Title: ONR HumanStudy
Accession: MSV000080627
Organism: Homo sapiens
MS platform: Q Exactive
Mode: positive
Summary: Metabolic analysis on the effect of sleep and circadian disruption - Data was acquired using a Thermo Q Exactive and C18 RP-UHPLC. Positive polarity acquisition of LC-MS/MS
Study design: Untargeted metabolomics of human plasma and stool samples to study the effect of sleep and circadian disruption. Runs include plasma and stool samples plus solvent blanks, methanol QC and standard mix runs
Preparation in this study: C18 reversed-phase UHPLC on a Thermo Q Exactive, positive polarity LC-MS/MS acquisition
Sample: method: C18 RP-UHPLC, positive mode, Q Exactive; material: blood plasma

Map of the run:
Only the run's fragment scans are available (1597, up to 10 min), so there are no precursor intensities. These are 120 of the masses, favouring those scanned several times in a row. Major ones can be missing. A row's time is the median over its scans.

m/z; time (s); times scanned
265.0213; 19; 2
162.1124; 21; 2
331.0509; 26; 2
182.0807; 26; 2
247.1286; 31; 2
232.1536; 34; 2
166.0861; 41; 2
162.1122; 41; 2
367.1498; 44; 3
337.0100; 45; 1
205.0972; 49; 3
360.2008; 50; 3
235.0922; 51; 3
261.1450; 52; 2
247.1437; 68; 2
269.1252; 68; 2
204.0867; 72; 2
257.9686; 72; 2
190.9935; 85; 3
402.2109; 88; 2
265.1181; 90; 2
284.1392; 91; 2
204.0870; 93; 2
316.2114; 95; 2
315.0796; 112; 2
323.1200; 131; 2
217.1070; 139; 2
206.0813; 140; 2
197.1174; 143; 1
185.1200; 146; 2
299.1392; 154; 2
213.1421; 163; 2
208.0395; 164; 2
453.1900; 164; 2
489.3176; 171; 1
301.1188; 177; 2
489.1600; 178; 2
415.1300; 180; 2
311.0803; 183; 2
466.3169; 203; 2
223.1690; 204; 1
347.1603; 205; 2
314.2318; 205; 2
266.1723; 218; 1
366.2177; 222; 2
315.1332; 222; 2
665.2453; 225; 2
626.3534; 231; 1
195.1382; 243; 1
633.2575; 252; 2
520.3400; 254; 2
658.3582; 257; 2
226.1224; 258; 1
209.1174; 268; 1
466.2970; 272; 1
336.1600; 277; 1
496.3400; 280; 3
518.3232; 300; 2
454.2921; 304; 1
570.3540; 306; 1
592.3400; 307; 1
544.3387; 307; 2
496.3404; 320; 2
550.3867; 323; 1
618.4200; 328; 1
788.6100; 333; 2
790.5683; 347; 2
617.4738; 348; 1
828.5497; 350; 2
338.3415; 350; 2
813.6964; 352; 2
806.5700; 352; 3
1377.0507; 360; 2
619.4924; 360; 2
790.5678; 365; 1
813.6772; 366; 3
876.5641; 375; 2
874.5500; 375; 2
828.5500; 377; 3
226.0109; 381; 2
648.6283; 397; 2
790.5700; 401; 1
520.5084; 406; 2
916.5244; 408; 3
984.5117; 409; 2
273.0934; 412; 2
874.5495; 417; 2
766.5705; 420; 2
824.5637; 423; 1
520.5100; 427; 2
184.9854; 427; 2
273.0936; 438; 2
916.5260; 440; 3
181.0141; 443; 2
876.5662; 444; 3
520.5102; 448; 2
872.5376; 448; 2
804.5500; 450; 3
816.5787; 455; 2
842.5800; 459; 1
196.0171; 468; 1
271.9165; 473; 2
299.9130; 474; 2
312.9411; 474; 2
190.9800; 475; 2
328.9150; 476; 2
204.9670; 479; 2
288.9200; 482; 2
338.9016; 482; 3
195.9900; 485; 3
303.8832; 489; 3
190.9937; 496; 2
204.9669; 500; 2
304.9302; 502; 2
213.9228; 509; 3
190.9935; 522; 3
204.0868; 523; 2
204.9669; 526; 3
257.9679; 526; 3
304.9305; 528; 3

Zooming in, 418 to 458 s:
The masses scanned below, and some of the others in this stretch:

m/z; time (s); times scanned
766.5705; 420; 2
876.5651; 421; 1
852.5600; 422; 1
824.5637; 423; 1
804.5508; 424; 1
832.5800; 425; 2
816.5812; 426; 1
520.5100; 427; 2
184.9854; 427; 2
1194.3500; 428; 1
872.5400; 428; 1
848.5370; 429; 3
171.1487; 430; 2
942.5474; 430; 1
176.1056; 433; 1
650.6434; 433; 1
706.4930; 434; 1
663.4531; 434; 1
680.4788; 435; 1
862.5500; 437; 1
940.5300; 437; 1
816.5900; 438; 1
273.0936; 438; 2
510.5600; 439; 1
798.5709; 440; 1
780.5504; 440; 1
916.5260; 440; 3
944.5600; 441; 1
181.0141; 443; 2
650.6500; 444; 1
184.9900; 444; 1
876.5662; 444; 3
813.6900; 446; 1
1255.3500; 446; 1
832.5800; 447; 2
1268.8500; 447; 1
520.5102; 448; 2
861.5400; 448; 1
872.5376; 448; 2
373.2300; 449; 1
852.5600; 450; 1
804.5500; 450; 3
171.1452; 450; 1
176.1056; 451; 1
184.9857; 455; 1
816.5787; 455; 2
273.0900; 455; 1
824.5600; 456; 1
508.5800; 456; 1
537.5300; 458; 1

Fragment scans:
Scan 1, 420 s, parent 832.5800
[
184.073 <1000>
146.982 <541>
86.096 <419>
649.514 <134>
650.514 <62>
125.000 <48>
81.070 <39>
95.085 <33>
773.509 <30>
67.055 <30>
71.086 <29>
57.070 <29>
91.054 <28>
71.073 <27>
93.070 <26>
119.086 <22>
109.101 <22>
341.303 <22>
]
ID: Tentative composition C46H84NNaO8P+. Class: Glycerophospholipids.
Peak formulas, by exact mass:
- 86.096 C5H12N+
- 146.982 C2H5NaO4P+

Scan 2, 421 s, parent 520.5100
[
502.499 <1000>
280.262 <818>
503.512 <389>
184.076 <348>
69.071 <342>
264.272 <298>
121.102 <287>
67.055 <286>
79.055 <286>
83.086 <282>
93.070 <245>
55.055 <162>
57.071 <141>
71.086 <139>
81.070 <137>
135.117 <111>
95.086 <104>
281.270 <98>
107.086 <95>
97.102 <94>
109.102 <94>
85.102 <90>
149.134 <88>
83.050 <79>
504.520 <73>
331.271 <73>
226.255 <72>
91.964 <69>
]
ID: Neutral losses: H2O to 502.499. Low-mass fragments fit 135.117 C10H15+, 109.102 C8H13+, 107.086 C8H11+, 97.102 C7H13+, 95.086 C7H11+, 93.070 C7H9+, 85.102 C6H13+, 83.086 C6H11+, 83.050 C5H7O+, 81.070 C6H9+, 79.055 C6H7+, 71.086 C5H11+, 69.071 C5H9+, 67.055 C5H7+, 57.071 C4H9+, 55.055 C4H7+. No confident formula. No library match.

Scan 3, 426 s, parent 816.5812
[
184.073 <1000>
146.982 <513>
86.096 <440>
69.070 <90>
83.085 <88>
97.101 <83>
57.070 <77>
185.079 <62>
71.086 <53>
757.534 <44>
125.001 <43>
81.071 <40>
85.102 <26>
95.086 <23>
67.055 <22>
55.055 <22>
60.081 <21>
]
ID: Low-mass fragments fit 97.101 C7H13+, 86.096 C5H12N+, 83.085 C6H11+, 71.086 C5H11+, 69.070 C5H9+, 57.070 C4H9+. No confident formula. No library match.

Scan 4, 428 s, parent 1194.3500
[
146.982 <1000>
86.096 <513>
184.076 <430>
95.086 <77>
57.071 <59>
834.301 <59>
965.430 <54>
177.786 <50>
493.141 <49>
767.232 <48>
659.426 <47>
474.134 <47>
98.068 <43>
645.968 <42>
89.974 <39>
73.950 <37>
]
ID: Low-mass fragments fit 95.086 C7H11+, 86.096 C5H12N+, 57.071 C4H9+. No confident formula. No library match.

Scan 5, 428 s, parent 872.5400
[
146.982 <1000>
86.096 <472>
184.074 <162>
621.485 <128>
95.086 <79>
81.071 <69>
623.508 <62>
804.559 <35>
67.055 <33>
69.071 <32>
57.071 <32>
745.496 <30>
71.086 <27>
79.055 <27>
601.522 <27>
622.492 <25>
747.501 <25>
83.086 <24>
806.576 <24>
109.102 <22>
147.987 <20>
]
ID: Tentative composition C47H80NNaO10P+. Another ion of the same compound would help confirm this.
Peak formulas, by exact mass:
- 81.071 C6H9+
- 86.096 C5H12N+
- 95.086 C7H11+
- 146.982 C2H5NaO4P+

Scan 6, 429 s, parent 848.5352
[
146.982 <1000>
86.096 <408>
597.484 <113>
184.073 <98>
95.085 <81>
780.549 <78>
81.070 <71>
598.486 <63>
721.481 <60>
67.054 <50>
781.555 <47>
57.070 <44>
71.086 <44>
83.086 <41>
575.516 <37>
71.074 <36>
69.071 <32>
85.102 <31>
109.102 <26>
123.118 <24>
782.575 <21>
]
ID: Tentative composition C45H80NNaO10P+. Another ion of the same compound would help confirm this.
Peak formulas, by exact mass:
- 57.070 C4H9+
- 67.054 C5H7+
- 71.086 C5H11+
- 81.070 C6H9+
- 83.086 C6H11+
- 86.096 C5H12N+
- 95.085 C7H11+
- 146.982 C2H5NaO4P+

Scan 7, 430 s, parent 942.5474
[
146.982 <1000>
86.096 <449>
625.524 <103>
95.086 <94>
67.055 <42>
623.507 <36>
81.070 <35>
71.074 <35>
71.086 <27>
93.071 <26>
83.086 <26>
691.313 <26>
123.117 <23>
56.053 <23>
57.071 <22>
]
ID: Low-mass fragments fit 95.086 C7H11+, 86.096 C5H12N+. Often a marker: 86.096 (leucine or isoleucine immonium); isomers are possible. No confident formula. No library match.

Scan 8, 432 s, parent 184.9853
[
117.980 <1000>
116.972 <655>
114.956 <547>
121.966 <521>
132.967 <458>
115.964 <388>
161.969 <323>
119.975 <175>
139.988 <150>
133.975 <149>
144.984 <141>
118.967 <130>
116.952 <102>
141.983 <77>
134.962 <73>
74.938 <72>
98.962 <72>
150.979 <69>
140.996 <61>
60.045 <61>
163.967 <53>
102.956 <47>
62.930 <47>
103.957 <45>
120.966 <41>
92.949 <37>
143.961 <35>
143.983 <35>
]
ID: Reads as inorganic or metal-containing ion.

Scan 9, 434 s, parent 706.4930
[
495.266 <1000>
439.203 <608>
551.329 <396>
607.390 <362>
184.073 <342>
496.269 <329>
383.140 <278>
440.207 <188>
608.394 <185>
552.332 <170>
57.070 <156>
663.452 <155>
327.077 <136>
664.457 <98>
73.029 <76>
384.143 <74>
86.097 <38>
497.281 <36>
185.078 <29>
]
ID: Low-mass fragments fit 73.029 C3H5O2+, 57.070 C4H9+. No confident formula. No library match.

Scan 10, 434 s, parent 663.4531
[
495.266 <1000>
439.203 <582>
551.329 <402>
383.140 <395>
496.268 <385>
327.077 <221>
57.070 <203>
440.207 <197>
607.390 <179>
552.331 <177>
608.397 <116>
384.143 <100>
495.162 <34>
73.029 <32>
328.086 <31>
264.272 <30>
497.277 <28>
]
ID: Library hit: Tris(2,4-di-tert-butylphenyl)phosphate; C42H63O4P; [M+H]+; CC(C)(C)c1ccc(OP(=O)(Oc2ccc(C(C)(C)C)cc2C(C)(C)C)Oc2ccc(C(C)(C)C)cc2C(C)(C)C)c(C(C)(C)C)c1. Compound class: Organic phosphoric acids and derivatives.
Peak formulas, by exact mass:
- 327.077 C18H16O4P+
- 383.140 C22H24O4P+
- 439.203 C26H32O4P+
- 495.266 C30H40O4P+
- 551.329 C34H48O4P+
- 607.390 C38H56O4P+ (loss of C4H8)
- 608.397 C38H57O4P+•

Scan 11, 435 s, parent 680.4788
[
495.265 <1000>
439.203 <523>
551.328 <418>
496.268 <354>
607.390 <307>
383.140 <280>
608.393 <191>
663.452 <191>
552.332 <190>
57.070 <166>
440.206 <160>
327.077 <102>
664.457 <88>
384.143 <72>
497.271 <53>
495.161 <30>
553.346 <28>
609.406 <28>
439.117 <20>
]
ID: Appears at about the same time as scan 10, and the two masses fit one molecule, C42H63O4P, as [M+H]+ there and [M+NH4]+ here. [M+NH4]+ of C42H63O4P, probably Tris(2,4-di-tert-butylphenyl)phosphate, CC(C)(C)c1ccc(OP(=O)(Oc2ccc(C(C)(C)C)cc2C(C)(C)C)Oc2ccc(C(C)(C)C)cc2C(C)(C)C)c(C(C)(C)C)c1. Class: Organic phosphoric acids and derivatives.
Peak formulas, by exact mass:
- 57.070 C4H9+
- 327.077 C18H16O4P+
- 383.140 C22H24O4P+
- 439.203 C26H32O4P+
- 495.265 C30H40O4P+
- 551.328 C34H48O4P+
- 607.390 C38H56O4P+ (loss of C4H11N)
- 663.452 C42H64O4P+ (loss of NH3)
Ranked candidates for C42H63O4P [M+NH4]+:
- Tris(2,4-di-tert-butylphenyl)phosphate, CC(C)(C)c1ccc(OP(=O)(Oc2ccc(C(C)(C)C)cc2C(C)(C)C)Oc2ccc(C(C)(C)C)cc2C(C)(C)C)c(C(C)(C)C)c1 (0.78)
- something else (0.22)

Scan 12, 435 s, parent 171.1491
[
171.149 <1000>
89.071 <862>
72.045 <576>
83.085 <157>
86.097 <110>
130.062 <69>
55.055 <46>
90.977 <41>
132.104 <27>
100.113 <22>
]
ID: C9H19N2O+; most likely C9H18N2O as [M+H]+. No structure assigned.
Peak formulas, by exact mass:
- 55.055 C4H7+
- 72.045 C3H6NO+ (loss of C6H13N)
- 83.085 C6H11+ (loss of C3H8N2O)
- 86.097 C5H12N+ (loss of C4H7NO)
- 89.071 C3H9N2O+ (loss of C6H10)
- 171.149 C9H19N2O+ precursor
Ranked candidates for C9H18N2O [M+H]+:
- 3-Cyclohexyl-1,1-dimethylurea, CN(C)C(=O)NC1CCCCC1 (0.27)
- something else (0.73)

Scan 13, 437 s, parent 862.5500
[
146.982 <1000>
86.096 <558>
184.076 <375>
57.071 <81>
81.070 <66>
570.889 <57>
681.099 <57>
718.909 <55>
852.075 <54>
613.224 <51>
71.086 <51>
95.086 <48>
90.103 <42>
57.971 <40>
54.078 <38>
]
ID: Tentative composition C46H82NNaO10P+. Another ion of the same compound would help confirm this.
Peak formulas, by exact mass:
- 57.071 C4H9+
- 71.086 C5H11+
- 81.070 C6H9+
- 86.096 C5H12N+
- 95.086 C7H11+
- 146.982 C2H5NaO4P+
- 184.076 C12H10NO+

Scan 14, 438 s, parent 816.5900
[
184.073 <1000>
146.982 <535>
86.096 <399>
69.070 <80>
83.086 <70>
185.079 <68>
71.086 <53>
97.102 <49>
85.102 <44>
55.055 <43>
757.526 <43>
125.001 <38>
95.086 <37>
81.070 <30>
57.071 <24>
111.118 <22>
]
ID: Tentative composition C46H84NNaO7P+. Class: Glycerophospholipids.
Peak formulas, by exact mass:
- 55.055 C4H7+
- 69.070 C5H9+
- 71.086 C5H11+
- 83.086 C6H11+
- 85.102 C6H13+
- 86.096 C5H12N+
- 97.102 C7H13+
- 146.982 C2H5NaO4P+

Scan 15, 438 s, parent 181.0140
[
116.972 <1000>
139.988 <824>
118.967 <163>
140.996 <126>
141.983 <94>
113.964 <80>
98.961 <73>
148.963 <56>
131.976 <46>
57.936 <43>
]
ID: Reads as inorganic or metal-containing ion.

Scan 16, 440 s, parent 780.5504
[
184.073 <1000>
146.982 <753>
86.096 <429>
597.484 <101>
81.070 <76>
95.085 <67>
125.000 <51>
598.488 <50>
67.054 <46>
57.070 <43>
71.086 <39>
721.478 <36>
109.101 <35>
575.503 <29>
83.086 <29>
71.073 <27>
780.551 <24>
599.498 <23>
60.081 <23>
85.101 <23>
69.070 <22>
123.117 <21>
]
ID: A weak lead: PC 36:5, C44H78NO8P, [M+H]+.
Peak formulas, by exact mass:
- 57.070 C4H9+
- 67.054 C5H7+
- 81.070 C6H9+
- 86.096 C5H12N+
- 95.085 C7H11+
- 125.000 C2H6O4P+
- 184.073 C5H15NO4P+
- 780.551 C44H79NO8P+ precursor

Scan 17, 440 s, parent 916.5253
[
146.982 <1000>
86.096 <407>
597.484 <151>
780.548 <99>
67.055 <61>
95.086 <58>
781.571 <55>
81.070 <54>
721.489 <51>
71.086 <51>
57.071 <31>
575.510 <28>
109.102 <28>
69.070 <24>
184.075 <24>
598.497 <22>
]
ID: Low-mass fragments fit 95.086 C7H11+, 86.096 C5H12N+, 81.070 C6H9+, 71.086 C5H11+, 67.055 C5H7+. No confident formula. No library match.

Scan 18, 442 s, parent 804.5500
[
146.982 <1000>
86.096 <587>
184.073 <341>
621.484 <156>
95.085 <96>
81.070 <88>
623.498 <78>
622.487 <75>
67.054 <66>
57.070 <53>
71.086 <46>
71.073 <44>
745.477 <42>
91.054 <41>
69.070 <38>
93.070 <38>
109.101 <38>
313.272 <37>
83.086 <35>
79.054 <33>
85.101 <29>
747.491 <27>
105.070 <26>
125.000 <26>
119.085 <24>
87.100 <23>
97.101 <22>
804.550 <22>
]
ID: C44H80NNaO8P+; most likely C44H80NO8P as [M+Na]+. No structure assigned. Class: Glycerophospholipids.
Peak formulas, by exact mass:
- 57.070 C4H9+
- 67.054 C5H7+
- 71.086 C5H11+
- 81.070 C6H9+
- 86.096 C5H12N+
- 91.054 C7H7+
- 95.085 C7H11+
- 146.982 C2H5NaO4P+
- 745.477 C41H71NaO8P+ (loss of C3H9N)
- 804.550 C44H80NNaO8P+ precursor

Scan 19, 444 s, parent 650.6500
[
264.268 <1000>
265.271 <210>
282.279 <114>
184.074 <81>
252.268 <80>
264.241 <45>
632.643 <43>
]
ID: A weak lead: Cer 42:1;O2, C42H83NO3, [M+H]+.
Peak formulas, by exact mass:
- 252.268 C17H34N+
- 264.268 C18H34N+
- 282.279 C18H36NO+

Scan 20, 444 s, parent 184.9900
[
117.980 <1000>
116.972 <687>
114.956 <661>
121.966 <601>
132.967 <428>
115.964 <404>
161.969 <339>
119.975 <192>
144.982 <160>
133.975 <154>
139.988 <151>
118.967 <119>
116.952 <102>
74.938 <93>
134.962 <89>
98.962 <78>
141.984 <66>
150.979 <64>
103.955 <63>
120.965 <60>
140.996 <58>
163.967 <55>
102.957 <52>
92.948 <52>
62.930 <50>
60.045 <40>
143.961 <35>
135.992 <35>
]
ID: Reads as inorganic or metal-containing ion.

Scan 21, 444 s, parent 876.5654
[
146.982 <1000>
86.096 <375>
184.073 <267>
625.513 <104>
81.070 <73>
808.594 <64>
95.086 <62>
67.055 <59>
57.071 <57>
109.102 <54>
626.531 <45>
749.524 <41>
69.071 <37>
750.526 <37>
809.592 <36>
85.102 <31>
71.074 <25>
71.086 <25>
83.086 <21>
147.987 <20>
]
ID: Low-mass fragments fit 109.102 C8H13+, 95.086 C7H11+, 86.096 C5H12N+, 81.070 C6H9+, 67.055 C5H7+, 57.071 C4H9+. No confident formula. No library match.

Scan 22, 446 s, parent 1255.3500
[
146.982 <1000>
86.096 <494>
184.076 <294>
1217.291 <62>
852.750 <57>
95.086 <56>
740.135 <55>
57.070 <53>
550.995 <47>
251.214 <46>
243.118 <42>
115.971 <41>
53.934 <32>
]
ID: Low-mass fragments fit 95.086 C7H11+, 86.096 C5H12N+, 57.070 C4H9+. No confident formula. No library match.

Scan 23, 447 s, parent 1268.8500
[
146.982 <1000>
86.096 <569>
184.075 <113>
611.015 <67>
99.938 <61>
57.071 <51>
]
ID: Low-mass fragments fit 86.096 C5H12N+, 57.071 C4H9+. No confident formula. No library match.

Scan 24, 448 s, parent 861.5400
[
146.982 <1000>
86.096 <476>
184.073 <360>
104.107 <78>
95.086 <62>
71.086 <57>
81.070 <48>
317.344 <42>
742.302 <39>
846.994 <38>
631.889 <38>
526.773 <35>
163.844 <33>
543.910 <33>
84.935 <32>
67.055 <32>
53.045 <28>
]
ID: Low-mass fragments fit 104.107 C5H14NO+, 95.086 C7H11+, 86.096 C5H12N+, 71.086 C5H11+. No confident formula. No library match.

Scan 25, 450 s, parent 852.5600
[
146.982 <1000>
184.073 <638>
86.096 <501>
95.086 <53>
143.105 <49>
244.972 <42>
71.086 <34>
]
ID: Low-mass fragments fit 95.086 C7H11+, 86.096 C5H12N+. No confident formula. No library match.

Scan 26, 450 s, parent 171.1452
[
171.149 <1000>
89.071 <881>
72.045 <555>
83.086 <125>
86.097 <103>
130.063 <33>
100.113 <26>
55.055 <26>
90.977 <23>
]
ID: No confident formula. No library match.

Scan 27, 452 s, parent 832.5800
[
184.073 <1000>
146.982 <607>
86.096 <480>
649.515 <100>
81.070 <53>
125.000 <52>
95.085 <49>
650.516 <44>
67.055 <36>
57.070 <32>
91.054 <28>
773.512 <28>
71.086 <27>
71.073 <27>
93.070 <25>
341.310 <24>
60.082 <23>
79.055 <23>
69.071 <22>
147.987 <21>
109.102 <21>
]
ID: Tentative composition C46H84NNaO8P+. Class: Glycerophospholipids.
Peak formulas, by exact mass:
- 81.070 C6H9+
- 86.096 C5H12N+
- 95.085 C7H11+
- 146.982 C2H5NaO4P+

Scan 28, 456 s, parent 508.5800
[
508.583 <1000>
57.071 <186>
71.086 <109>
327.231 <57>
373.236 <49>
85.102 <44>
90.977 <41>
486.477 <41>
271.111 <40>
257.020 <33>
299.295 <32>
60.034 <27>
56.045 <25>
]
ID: Tentative composition C35H74N+. This scan alone may not settle the call.

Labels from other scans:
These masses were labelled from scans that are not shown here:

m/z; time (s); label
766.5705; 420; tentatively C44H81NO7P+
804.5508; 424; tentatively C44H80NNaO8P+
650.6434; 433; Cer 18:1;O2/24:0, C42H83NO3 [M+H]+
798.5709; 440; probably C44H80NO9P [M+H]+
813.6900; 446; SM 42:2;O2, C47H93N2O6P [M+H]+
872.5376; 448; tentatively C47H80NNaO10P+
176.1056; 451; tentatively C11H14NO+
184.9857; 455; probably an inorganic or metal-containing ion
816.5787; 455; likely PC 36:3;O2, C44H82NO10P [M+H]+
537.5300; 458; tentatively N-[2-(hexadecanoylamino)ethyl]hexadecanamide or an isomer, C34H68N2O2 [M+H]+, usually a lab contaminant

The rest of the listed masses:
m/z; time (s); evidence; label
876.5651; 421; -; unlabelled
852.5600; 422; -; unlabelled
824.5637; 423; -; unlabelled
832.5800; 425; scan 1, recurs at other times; tentatively C46H84NNaO8P+ (perhaps background, or a peak's tail)
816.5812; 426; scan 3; unlabelled
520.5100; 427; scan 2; unlabelled
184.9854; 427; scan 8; probably an inorganic or metal-containing ion
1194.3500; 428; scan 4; unlabelled
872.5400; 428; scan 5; tentatively C47H80NNaO10P+
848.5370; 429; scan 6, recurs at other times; tentatively C45H80NNaO10P+ (perhaps background, or a peak's tail)
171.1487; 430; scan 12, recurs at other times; probably C9H18N2O [M+H]+ (perhaps background, or a peak's tail)
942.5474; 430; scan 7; unlabelled
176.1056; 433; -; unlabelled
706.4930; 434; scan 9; unlabelled
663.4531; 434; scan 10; putatively Tris(2,4-di-tert-butylphenyl)phosphate, C42H63O4P [M+H]+, usually a lab contaminant
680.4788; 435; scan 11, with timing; probably [M+NH4]+ of the molecule that gives 663.4531 (putatively Tris(2,4-di-tert-butylphenyl)phosphate), usually a lab contaminant
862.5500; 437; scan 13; tentatively C46H82NNaO10P+
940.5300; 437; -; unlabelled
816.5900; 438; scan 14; tentatively C46H84NNaO7P+
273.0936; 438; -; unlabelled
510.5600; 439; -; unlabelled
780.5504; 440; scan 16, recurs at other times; tentatively PC 36:5, C44H78NO8P [M+H]+ (perhaps background, or a peak's tail)
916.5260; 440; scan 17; unlabelled
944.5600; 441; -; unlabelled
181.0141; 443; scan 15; probably an inorganic or metal-containing ion
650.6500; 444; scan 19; tentatively Cer 42:1;O2, C42H83NO3 [M+H]+
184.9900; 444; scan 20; probably an inorganic or metal-containing ion
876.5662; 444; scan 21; unlabelled
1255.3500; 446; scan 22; unlabelled
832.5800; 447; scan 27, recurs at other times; tentatively C46H84NNaO8P+ (perhaps background, or a peak's tail)
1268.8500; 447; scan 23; unlabelled
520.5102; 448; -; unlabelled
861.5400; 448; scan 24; unlabelled
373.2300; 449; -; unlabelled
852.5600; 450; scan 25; unlabelled
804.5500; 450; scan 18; probably C44H80NO8P [M+Na]+
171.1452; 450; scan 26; unlabelled
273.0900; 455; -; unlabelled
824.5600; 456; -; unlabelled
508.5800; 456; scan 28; tentatively C35H74N+

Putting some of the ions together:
- At 434 s, 2 masses probably come from one molecule, putatively Tris(2,4-di-tert-butylphenyl)phosphate (C42H63O4P), usually a lab contaminant: 663.4531 [M+H]+ and 680.4788 [M+NH4]+.